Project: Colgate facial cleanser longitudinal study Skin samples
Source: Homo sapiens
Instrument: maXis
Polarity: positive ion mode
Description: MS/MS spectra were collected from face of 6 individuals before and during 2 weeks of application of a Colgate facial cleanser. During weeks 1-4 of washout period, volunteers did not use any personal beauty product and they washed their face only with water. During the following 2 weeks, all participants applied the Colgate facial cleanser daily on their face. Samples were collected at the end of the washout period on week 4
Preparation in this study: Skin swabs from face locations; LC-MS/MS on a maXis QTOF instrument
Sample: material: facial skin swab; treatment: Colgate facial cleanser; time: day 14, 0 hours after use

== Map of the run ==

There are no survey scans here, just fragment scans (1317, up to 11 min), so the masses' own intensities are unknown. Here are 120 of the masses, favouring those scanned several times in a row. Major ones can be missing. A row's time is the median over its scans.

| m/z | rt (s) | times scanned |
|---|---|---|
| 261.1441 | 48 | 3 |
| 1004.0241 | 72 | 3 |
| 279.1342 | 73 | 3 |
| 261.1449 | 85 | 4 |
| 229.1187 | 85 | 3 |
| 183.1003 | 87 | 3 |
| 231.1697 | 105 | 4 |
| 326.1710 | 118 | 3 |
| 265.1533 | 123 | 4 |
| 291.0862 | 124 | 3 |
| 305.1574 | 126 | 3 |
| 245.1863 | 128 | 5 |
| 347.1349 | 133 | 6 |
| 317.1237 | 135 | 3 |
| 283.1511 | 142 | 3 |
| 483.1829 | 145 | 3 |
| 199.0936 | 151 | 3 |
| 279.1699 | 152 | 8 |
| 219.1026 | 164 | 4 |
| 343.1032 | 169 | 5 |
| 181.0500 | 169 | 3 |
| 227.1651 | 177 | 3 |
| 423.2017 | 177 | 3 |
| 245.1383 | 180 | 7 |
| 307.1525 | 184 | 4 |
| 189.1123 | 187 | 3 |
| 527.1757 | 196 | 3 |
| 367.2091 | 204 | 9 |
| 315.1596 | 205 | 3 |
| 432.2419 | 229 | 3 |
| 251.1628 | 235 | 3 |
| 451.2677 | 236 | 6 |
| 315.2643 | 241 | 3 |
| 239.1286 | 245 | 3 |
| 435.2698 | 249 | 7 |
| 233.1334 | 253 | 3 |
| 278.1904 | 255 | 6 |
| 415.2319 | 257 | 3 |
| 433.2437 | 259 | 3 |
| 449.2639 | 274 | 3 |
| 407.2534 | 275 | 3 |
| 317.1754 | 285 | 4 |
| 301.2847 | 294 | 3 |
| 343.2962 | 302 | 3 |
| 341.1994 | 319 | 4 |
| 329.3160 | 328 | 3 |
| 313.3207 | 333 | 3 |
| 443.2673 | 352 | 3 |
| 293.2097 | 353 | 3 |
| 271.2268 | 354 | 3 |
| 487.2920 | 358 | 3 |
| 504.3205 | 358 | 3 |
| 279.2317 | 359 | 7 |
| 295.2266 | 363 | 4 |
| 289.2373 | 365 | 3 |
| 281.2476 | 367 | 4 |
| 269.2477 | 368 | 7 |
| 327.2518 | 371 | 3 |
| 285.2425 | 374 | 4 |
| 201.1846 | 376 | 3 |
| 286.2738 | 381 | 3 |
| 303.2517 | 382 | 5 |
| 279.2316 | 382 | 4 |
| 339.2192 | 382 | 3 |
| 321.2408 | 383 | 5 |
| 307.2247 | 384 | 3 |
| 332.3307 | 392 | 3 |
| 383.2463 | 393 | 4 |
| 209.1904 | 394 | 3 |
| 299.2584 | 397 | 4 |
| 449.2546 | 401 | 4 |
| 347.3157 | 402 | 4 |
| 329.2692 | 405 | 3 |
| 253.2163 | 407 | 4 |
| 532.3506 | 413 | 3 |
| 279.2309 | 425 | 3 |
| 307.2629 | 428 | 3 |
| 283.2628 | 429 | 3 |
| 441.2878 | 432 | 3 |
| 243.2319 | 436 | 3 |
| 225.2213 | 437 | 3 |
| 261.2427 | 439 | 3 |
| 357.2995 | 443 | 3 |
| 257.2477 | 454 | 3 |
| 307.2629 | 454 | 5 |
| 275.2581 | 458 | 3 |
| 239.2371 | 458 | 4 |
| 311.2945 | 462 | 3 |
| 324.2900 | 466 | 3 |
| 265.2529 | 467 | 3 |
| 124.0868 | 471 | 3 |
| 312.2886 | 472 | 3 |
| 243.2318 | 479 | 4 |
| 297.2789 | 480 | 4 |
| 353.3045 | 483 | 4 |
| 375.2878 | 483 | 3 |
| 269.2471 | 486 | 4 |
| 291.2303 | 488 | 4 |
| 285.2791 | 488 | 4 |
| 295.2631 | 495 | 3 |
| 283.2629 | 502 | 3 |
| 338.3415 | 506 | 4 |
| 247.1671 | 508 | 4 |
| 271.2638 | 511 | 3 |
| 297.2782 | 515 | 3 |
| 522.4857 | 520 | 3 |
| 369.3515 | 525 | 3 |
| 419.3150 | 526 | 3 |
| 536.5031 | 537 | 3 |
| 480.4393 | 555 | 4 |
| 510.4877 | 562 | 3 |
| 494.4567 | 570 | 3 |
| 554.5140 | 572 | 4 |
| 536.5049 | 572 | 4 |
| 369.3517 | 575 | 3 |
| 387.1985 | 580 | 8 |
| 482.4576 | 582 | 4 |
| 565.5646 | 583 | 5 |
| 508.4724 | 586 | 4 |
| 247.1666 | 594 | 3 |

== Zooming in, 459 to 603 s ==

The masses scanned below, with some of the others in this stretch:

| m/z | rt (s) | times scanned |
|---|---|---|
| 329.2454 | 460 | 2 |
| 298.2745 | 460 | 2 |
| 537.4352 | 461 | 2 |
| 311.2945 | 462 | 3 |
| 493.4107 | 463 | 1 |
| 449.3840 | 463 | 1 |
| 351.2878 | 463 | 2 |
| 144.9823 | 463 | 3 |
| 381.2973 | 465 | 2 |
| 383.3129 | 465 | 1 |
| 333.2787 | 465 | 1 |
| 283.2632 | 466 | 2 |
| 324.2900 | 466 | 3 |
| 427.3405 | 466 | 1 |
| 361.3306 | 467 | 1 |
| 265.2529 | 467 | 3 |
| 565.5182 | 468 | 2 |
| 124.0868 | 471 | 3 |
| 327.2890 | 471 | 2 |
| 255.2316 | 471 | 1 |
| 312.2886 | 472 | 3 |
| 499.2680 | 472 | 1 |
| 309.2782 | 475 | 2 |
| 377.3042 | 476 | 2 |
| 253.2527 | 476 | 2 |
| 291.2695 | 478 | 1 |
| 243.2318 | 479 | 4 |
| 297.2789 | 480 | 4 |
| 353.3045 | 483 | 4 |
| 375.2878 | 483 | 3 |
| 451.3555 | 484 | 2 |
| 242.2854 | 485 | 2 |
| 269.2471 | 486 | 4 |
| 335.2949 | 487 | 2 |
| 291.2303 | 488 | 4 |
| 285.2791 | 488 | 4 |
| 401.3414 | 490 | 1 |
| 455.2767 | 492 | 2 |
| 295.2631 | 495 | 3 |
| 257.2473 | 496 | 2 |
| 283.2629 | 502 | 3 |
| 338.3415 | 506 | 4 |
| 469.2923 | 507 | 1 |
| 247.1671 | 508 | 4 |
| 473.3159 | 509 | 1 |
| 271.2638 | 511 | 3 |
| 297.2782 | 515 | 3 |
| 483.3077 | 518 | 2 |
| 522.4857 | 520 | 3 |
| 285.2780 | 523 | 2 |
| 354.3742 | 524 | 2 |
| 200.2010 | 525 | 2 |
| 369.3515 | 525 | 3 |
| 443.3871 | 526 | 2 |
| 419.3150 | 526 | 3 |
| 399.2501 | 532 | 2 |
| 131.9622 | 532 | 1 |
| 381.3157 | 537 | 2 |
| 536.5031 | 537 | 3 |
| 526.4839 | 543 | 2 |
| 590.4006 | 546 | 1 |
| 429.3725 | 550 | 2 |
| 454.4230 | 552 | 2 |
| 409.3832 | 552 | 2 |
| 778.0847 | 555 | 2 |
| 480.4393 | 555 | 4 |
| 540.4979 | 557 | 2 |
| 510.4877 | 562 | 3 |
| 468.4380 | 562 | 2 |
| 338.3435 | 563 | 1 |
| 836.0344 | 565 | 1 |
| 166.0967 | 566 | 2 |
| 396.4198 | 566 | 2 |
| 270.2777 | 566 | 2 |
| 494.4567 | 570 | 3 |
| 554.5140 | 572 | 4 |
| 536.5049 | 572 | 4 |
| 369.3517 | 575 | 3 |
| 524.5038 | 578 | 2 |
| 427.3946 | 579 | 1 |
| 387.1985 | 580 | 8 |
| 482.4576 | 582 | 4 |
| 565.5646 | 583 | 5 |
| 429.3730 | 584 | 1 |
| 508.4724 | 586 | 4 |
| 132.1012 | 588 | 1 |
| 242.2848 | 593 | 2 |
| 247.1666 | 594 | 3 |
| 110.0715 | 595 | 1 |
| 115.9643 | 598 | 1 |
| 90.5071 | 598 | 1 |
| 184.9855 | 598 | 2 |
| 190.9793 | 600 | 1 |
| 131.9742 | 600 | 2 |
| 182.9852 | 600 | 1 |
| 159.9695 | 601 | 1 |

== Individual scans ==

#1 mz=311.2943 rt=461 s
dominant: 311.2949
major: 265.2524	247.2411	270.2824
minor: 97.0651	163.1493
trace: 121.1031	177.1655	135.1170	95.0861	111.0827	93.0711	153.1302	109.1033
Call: C20H39O2+; most likely C20H38O2 as [M+H]+. No structure assigned. Estimated probability 0.85. Likely class: Fatty Acyls.
Peak formulas, by exact mass: 95.0861 C7H11+ | 97.0651 C6H9O+ | 135.1170 C10H15+ | 247.2411 C18H31+ | 265.2524 C18H33O+ | 311.2949 C20H39O2+ precursor

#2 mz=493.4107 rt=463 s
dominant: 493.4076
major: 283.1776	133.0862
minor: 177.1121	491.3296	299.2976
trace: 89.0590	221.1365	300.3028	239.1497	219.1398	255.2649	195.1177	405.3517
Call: Tentative composition C27H57O7+. A better scan would help confirm this.

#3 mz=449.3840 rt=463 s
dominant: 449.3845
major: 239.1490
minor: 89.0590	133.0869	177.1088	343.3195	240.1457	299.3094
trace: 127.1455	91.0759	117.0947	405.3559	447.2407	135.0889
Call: Tentative composition C25H53O6+. Estimated probability 0.61.
Ranked candidates for C25H52O6 [M+H]+: CCCCCCCCCCCCCCCOCCOCCOCCOCCOCCO 0.20 | CCCCCCCCOCCOCCOCCOCCOCCOCCCCCCC 0.03 | other 0.77
Peak formulas, by exact mass: 91.0759 C4H11O2+ | 239.1490 C10H23O6+ | 343.3195 C21H43O3+ | 405.3559 C23H49O5+ | 449.3845 C25H53O6+ precursor

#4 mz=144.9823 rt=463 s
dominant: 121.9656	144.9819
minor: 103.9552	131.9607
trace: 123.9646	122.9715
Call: Tentative composition C5H2N2NaS+. A better scan would help confirm this. Much of the strong signal is not assigned to this ion.

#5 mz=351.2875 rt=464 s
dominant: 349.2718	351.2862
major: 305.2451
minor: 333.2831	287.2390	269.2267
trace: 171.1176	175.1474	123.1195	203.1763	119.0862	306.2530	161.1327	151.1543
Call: Tentative composition C22H39O3+.

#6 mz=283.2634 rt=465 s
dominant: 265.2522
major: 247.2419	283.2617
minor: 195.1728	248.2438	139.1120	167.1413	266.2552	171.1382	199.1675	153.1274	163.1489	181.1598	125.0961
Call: The ion is C18H35O2+. Estimated probability 1.00.
Peak formulas, by exact mass: 125.0961 C8H13O+ | 139.1120 C9H15O+ | 153.1274 C10H17O+ | 171.1382 C10H19O2+ | 181.1598 C12H21O+ | 195.1728 C13H23O+ | 199.1675 C12H23O2+ | 247.2419 C18H31+ | 265.2522 C18H33O+ | 283.2617 C18H35O2+ precursor

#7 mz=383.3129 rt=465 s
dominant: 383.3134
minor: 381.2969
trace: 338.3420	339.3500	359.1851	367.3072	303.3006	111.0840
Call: Tentative composition C23H43O4+. A better scan would help confirm this.

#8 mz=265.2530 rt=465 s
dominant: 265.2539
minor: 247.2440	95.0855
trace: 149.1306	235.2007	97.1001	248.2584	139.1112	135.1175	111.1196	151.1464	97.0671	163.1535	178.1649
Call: The ion is C18H33O+. A better scan would help confirm this.

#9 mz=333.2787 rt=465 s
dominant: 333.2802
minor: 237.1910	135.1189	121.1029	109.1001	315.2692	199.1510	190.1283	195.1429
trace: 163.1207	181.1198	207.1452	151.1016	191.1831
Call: Elutes with scan 1, and together they fit one molecule, C20H38O2, as [M+H]+ there and [M+Na]+ here. From this scan alone: Tentative composition C22H37O2+.

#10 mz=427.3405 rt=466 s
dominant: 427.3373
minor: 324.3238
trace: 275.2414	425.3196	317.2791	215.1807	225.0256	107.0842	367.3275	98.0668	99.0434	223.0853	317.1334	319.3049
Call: Tentative composition C23H48NaO5+. Another ion of the same compound would help confirm this.

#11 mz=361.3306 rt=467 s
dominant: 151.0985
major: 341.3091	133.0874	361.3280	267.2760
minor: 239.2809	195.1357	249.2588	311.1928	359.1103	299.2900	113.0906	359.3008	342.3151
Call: Tentative composition C21H45O4+. A better scan would help confirm this. Much of the strong signal is not assigned to this ion.

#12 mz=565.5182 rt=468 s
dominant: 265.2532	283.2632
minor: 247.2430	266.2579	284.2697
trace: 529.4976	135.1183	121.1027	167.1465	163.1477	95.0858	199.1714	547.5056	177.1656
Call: The ion is C36H69O4+. Estimated probability 1.00. Likely class: Fatty Acyls.
Peak formulas, by exact mass: 95.0858 C7H11+ | 163.1477 C12H19+ | 247.2430 C18H31+ | 265.2532 C18H33O+ | 283.2632 C18H35O2+ | 529.4976 C36H65O2+ | 547.5056 C36H67O3+

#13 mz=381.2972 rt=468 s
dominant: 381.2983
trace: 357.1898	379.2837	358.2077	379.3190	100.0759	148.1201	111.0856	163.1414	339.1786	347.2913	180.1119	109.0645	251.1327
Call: The ion is C21H42NaO4+. Another ion of the same compound would help confirm this.

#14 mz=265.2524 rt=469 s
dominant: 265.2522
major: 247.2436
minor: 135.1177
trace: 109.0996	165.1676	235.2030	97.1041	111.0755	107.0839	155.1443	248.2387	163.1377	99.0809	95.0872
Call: The ion is C18H33O+. May be an in-source fragment. Estimated probability 0.99.
Peak formulas, by exact mass: 99.0809 C6H11O+ | 135.1177 C10H15+ | 247.2436 C18H31+ | 265.2522 C18H33O+ precursor

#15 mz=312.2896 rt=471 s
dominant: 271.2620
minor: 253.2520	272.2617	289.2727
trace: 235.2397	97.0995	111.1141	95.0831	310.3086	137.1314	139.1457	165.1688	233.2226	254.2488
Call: The ion is C19H38NO2+. Estimated probability 0.97.
Peak formulas, by exact mass: 137.1314 C10H17+ | 235.2397 C17H31+ | 253.2520 C17H33O+ | 271.2620 C17H35O2+

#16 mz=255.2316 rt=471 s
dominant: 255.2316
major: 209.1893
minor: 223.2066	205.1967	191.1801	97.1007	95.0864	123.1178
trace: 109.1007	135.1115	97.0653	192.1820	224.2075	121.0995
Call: The ion is C16H31O2+. Estimated probability 1.00. Likely class: Fatty Acyls.
Peak formulas, by exact mass: 95.0864 C7H11+ | 97.0653 C6H9O+ | 97.1007 C7H13+ | 109.1007 C8H13+ | 123.1178 C9H15+ | 191.1801 C14H23+ | 209.1893 C14H25O+ | 223.2066 C15H27O+ | 255.2316 C16H31O2+ precursor

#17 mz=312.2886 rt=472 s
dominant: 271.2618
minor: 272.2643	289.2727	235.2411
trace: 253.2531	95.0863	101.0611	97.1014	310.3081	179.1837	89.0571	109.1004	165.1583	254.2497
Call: The ion is C19H38NO2+. Estimated probability 0.97.
Peak formulas, by exact mass: 95.0863 C7H11+ | 97.1014 C7H13+ | 235.2411 C17H31+ | 253.2531 C17H33O+ | 271.2618 C17H35O2+

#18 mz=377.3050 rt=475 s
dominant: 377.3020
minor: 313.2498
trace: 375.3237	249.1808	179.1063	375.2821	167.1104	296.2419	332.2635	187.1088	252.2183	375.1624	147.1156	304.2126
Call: Tentative composition C24H41O3+.

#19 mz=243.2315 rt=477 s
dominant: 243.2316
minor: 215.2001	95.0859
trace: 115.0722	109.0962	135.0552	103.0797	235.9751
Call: C15H31O2+; most likely C15H30O2 as [M+H]+. No structure assigned. Estimated probability 0.96.
Ranked candidates for C15H30O2 [M+H]+: Methyl tetradecanoate, CCCCCCCCCCCCCC(=O)OC 0.44 | Ethyl tridecanoate, CCCCCCCCCCCCC(=O)OCC 0.09 | other 0.47
Peak formulas, by exact mass: 95.0859 C7H11+ | 215.2001 C13H27O2+ | 243.2316 C15H31O2+ precursor

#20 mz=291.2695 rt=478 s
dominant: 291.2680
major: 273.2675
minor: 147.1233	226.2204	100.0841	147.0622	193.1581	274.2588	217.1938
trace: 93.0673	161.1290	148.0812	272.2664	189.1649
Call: The ion is C20H35O+. A better scan would help confirm this.

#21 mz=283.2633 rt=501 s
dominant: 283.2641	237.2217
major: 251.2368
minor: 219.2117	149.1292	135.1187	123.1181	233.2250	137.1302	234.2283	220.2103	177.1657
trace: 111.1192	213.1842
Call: The ion is C18H35O2+. Estimated probability 0.99. Likely class: Fatty Acyls.
Peak formulas, by exact mass: 213.1842 C13H25O2+ | 219.2117 C16H27+ | 233.2250 C17H29+ | 237.2217 C16H29O+ | 251.2368 C17H31O+ | 283.2641 C18H35O2+ precursor

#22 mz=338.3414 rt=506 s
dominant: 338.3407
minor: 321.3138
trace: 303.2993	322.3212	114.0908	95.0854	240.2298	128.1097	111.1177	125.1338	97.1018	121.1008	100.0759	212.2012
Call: [M+H]+ of FA 22:1 amide, C22H43NO. Estimated probability 0.94.
Peak formulas, by exact mass: 95.0854 C7H11+ | 97.1018 C7H13+ | 100.0759 C5H10NO+ | 111.1177 C8H15+ | 114.0908 C6H12NO+ | 121.1008 C9H13+ | 212.2012 C13H26NO+ | 321.3138 C22H41O+ | 338.3407 C22H44NO+ precursor

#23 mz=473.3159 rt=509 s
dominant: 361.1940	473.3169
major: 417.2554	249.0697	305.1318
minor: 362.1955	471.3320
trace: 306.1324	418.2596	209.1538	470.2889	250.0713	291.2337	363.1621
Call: C29H46O3P+; most likely C29H45O3P as [M+H]+. No structure assigned. Estimated probability 0.90.
Ranked candidates for C29H45O3P [M+H]+: CC(C)(C)c1ccc(OP(C)(=O)Oc2ccc(C(C)(C)C)cc2C(C)(C)C)c(C(C)(C)C)c1 0.25 | bis(2,4-ditert-butylphenyl) methyl phosphite, COP(Oc1ccc(C(C)(C)C)cc1C(C)(C)C)Oc1ccc(C(C)(C)C)cc1C(C)(C)C 0.14 | Cc1cc(C(C)(C)C)c(OP(O)Oc2ccc(C(C)(C)C)cc2C(C)(C)C)c(C(C)(C)C)c1 0.11 | other 0.50
Peak formulas, by exact mass: 305.1318 C17H22O3P+ | 361.1940 C21H30O3P+ | 417.2554 C25H38O3P+ | 473.3169 C29H46O3P+ precursor

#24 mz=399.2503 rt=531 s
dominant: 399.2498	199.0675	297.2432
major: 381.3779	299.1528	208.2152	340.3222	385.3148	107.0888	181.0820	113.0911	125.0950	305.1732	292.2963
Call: Tentative composition C18H40O7P+.

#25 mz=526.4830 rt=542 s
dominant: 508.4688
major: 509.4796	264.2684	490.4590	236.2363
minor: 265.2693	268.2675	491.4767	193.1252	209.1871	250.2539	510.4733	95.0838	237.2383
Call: The ion is C32H64NO4+. Estimated probability 0.93. Likely class: Sphingolipids.
Peak formulas, by exact mass: 236.2363 C16H30N+ | 250.2539 C17H32N+ | 264.2684 C18H34N+ | 490.4590 C32H60NO2+ | 508.4688 C32H62NO3+

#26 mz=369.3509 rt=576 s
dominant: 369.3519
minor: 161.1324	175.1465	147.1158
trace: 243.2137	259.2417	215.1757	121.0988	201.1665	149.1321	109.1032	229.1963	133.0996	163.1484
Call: The ion is C27H45+. Estimated probability 1.00. Likely class: Steroids and steroid derivatives.
Peak formulas, by exact mass: 133.0996 C10H13+ | 147.1158 C11H15+ | 149.1321 C11H17+ | 161.1324 C12H17+ | 163.1484 C12H19+ | 175.1465 C13H19+ | 229.1963 C17H25+ | 259.2417 C19H31+

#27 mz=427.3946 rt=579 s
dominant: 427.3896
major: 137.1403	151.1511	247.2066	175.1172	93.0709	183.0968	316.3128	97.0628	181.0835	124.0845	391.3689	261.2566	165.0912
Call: The ion is C30H51O+. A better scan would help confirm this. Much of the strong signal is not assigned to this ion.

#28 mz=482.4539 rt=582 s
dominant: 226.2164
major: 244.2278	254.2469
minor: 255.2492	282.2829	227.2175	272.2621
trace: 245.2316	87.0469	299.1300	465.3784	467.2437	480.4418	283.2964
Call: C30H60NO3+; most likely C30H59NO3 as [M+H]+. No structure assigned. A better scan would help confirm this. Estimated probability 0.89.
Peak formulas, by exact mass: 226.2164 C14H28NO+ | 244.2278 C14H30NO2+ | 254.2469 C16H32NO+

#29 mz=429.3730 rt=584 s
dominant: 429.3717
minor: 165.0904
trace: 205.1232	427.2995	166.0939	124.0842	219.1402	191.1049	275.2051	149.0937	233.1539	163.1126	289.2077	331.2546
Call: Tentative composition C29H49O2+. Estimated probability 0.87.
Peak formulas, by exact mass: 163.1126 C11H15O+ | 165.0904 C10H13O2+ | 191.1049 C12H15O2+ | 205.1232 C13H17O2+ | 233.1539 C15H21O2+ | 429.3717 C29H49O2+ precursor

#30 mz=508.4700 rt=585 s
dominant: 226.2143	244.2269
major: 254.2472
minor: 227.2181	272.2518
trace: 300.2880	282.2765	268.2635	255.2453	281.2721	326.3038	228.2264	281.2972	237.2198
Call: Probably Cer 32:2;O2, C32H61NO3, as [M+H]+. Estimated probability 0.89.
Peak formulas, by exact mass: 226.2143 C14H28NO+ | 237.2198 C16H29O+ | 244.2269 C14H30NO2+ | 254.2472 C16H32NO+ | 268.2635 C17H34NO+ | 282.2765 C18H36NO+ | 300.2880 C18H38NO2+ | 326.3038 C20H40NO2+

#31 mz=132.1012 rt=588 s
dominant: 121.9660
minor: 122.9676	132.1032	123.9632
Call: Tentative composition C6H14NO2+. A better scan would help confirm this. Much of the strong signal is not assigned to this ion.

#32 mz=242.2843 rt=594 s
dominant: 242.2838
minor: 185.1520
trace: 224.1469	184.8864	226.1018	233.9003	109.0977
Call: Tentative composition C16H36N+.

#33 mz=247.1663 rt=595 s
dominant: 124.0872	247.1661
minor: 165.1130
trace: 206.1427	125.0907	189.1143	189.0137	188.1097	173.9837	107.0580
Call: Tentative composition C12H19N6+. Estimated probability 0.74.
Peak formulas, by exact mass: 124.0872 C6H10N3+ | 165.1130 C8H13N4+ | 247.1661 C12H19N6+ precursor

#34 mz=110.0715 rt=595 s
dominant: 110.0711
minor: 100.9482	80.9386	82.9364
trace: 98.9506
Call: C5H8N3+; most likely C5H7N3 as [M+H]+. No structure assigned.

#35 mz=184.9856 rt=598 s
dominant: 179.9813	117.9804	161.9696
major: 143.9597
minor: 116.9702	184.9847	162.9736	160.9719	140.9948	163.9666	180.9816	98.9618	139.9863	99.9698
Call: Likely inorganic or metal-containing ion. Estimated probability 0.80.

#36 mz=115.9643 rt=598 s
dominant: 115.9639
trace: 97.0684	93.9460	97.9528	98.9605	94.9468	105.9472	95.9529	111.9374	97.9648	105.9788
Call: Likely inorganic or metal-containing ion. A better scan would help confirm this. Estimated probability 0.69.

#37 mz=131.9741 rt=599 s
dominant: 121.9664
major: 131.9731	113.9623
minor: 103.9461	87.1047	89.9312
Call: Reads as iron adduct ion (FeC2H6NO2+). A better scan would help confirm this. Estimated probability 0.94.

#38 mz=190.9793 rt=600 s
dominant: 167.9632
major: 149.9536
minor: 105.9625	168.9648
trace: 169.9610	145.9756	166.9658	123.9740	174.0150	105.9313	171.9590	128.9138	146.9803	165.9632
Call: Likely inorganic or metal-containing ion. Estimated probability 0.80.

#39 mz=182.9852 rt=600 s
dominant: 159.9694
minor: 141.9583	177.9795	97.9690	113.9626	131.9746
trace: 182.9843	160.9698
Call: Likely inorganic or metal-containing ion. Estimated probability 0.80.

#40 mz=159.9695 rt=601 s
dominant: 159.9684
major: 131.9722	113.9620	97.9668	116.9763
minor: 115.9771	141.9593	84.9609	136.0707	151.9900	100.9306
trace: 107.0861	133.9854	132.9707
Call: Likely inorganic or metal-containing ion. Estimated probability 0.80.

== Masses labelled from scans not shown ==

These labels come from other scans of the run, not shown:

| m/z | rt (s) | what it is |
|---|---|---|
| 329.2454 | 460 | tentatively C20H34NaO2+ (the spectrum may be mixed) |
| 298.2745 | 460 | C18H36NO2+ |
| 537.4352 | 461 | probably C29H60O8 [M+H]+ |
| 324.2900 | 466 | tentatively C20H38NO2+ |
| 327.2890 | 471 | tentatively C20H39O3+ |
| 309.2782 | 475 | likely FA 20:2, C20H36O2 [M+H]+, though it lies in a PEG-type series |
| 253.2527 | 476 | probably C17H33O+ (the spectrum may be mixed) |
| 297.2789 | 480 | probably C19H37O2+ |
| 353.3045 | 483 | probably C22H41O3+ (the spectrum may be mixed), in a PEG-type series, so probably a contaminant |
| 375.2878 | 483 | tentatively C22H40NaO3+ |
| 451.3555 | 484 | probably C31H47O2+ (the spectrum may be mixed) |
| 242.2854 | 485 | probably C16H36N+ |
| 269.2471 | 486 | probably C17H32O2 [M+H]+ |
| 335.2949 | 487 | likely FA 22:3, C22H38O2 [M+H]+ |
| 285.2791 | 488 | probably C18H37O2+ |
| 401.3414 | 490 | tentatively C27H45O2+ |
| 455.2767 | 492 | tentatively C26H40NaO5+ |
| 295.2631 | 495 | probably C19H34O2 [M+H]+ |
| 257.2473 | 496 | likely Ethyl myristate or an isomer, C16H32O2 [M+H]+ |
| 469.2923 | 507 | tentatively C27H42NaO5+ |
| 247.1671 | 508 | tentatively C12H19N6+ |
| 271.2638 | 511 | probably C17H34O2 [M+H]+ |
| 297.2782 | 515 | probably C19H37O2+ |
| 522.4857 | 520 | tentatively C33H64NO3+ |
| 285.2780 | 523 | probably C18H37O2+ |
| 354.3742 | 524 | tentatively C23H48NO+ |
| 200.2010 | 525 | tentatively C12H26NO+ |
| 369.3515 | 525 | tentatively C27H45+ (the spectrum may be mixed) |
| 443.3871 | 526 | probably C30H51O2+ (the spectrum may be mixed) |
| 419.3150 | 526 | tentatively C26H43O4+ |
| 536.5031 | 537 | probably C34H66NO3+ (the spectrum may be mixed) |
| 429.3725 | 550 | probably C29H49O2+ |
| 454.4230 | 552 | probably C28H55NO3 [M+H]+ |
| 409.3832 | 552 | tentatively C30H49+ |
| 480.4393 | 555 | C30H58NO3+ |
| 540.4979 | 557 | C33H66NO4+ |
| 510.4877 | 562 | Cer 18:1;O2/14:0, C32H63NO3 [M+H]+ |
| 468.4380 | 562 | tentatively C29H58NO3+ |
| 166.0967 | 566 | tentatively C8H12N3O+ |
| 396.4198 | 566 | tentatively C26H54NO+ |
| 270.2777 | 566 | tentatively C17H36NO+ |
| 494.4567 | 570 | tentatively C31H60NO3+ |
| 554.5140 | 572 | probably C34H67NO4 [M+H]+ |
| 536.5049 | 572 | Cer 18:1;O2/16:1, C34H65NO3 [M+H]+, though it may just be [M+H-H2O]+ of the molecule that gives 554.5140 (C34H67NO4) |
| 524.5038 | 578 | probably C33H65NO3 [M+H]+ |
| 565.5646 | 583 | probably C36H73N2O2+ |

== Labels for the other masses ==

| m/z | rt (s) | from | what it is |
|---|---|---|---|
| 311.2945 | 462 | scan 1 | probably C20H38O2 [M+H]+ |
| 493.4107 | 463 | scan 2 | tentatively C27H57O7+ |
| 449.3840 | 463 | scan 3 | tentatively C25H53O6+ |
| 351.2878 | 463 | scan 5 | tentatively C22H39O3+ |
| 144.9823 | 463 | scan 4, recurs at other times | tentatively C5H2N2NaS+ (the spectrum may be mixed) (perhaps background, or a peak's tail) |
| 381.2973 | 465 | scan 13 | probably C21H42NaO4+ |
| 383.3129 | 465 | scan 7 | tentatively C23H43O4+ |
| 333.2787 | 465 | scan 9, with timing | tentatively C22H37O2+, though it may just be [M+Na]+ of the molecule that gives 311.2945 (C20H38O2) |
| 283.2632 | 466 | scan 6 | C18H35O2+ |
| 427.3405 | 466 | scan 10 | tentatively C23H48NaO5+ |
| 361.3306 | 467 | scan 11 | tentatively C21H45O4+ (the spectrum may be mixed) |
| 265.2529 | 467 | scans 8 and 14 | probably C18H33O+, in a PEG-type series, so probably a contaminant |
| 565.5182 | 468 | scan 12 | C36H69O4+ |
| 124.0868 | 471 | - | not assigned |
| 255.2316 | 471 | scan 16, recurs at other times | C16H31O2+ (perhaps background, or a peak's tail) |
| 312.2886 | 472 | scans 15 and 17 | C19H38NO2+ |
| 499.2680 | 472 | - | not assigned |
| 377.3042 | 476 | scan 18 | tentatively C24H41O3+ |
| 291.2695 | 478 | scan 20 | probably C20H35O+ |
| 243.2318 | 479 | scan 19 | probably C15H30O2 [M+H]+ |
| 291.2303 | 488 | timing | probably [M+Na]+ of the molecule that gives 269.2471 (C17H32O2) |
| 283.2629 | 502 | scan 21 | C18H35O2+ |
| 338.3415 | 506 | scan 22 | FA 22:1 amide, C22H43NO [M+H]+, usually a lab contaminant |
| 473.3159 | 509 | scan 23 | probably C29H45O3P [M+H]+ |
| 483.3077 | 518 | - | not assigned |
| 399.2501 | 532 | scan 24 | tentatively C18H40O7P+ |
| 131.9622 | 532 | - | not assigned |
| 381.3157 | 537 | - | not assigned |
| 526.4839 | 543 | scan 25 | C32H64NO4+ |
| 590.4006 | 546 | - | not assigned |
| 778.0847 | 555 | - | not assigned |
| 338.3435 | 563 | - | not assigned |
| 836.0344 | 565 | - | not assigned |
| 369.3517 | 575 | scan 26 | C27H45+ |
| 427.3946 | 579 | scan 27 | probably C30H51O+ (the spectrum may be mixed) |
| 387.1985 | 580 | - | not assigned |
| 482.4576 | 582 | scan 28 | probably C30H59NO3 [M+H]+ |
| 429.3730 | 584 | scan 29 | tentatively C29H49O2+ |
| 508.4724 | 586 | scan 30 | likely Cer 32:2;O2, C32H61NO3 [M+H]+ |
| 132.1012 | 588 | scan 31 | tentatively C6H14NO2+ (the spectrum may be mixed) |
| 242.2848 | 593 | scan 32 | tentatively C16H36N+ |
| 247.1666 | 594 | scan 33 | tentatively C12H19N6+ |
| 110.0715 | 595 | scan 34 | probably C5H7N3 [M+H]+ |
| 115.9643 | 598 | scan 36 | probably an inorganic or metal-containing ion |
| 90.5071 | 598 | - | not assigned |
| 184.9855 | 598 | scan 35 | probably an inorganic or metal-containing ion |
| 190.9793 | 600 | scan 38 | probably an inorganic or metal-containing ion |
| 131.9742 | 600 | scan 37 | probably an iron adduct ion |
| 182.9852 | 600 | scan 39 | probably an inorganic or metal-containing ion |
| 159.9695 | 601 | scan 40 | probably an inorganic or metal-containing ion |

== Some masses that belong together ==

- At 486 s, 2 masses probably come from one molecule, C17H32O2: 269.2471 [M+H]+ and 291.2303 [M+Na]+.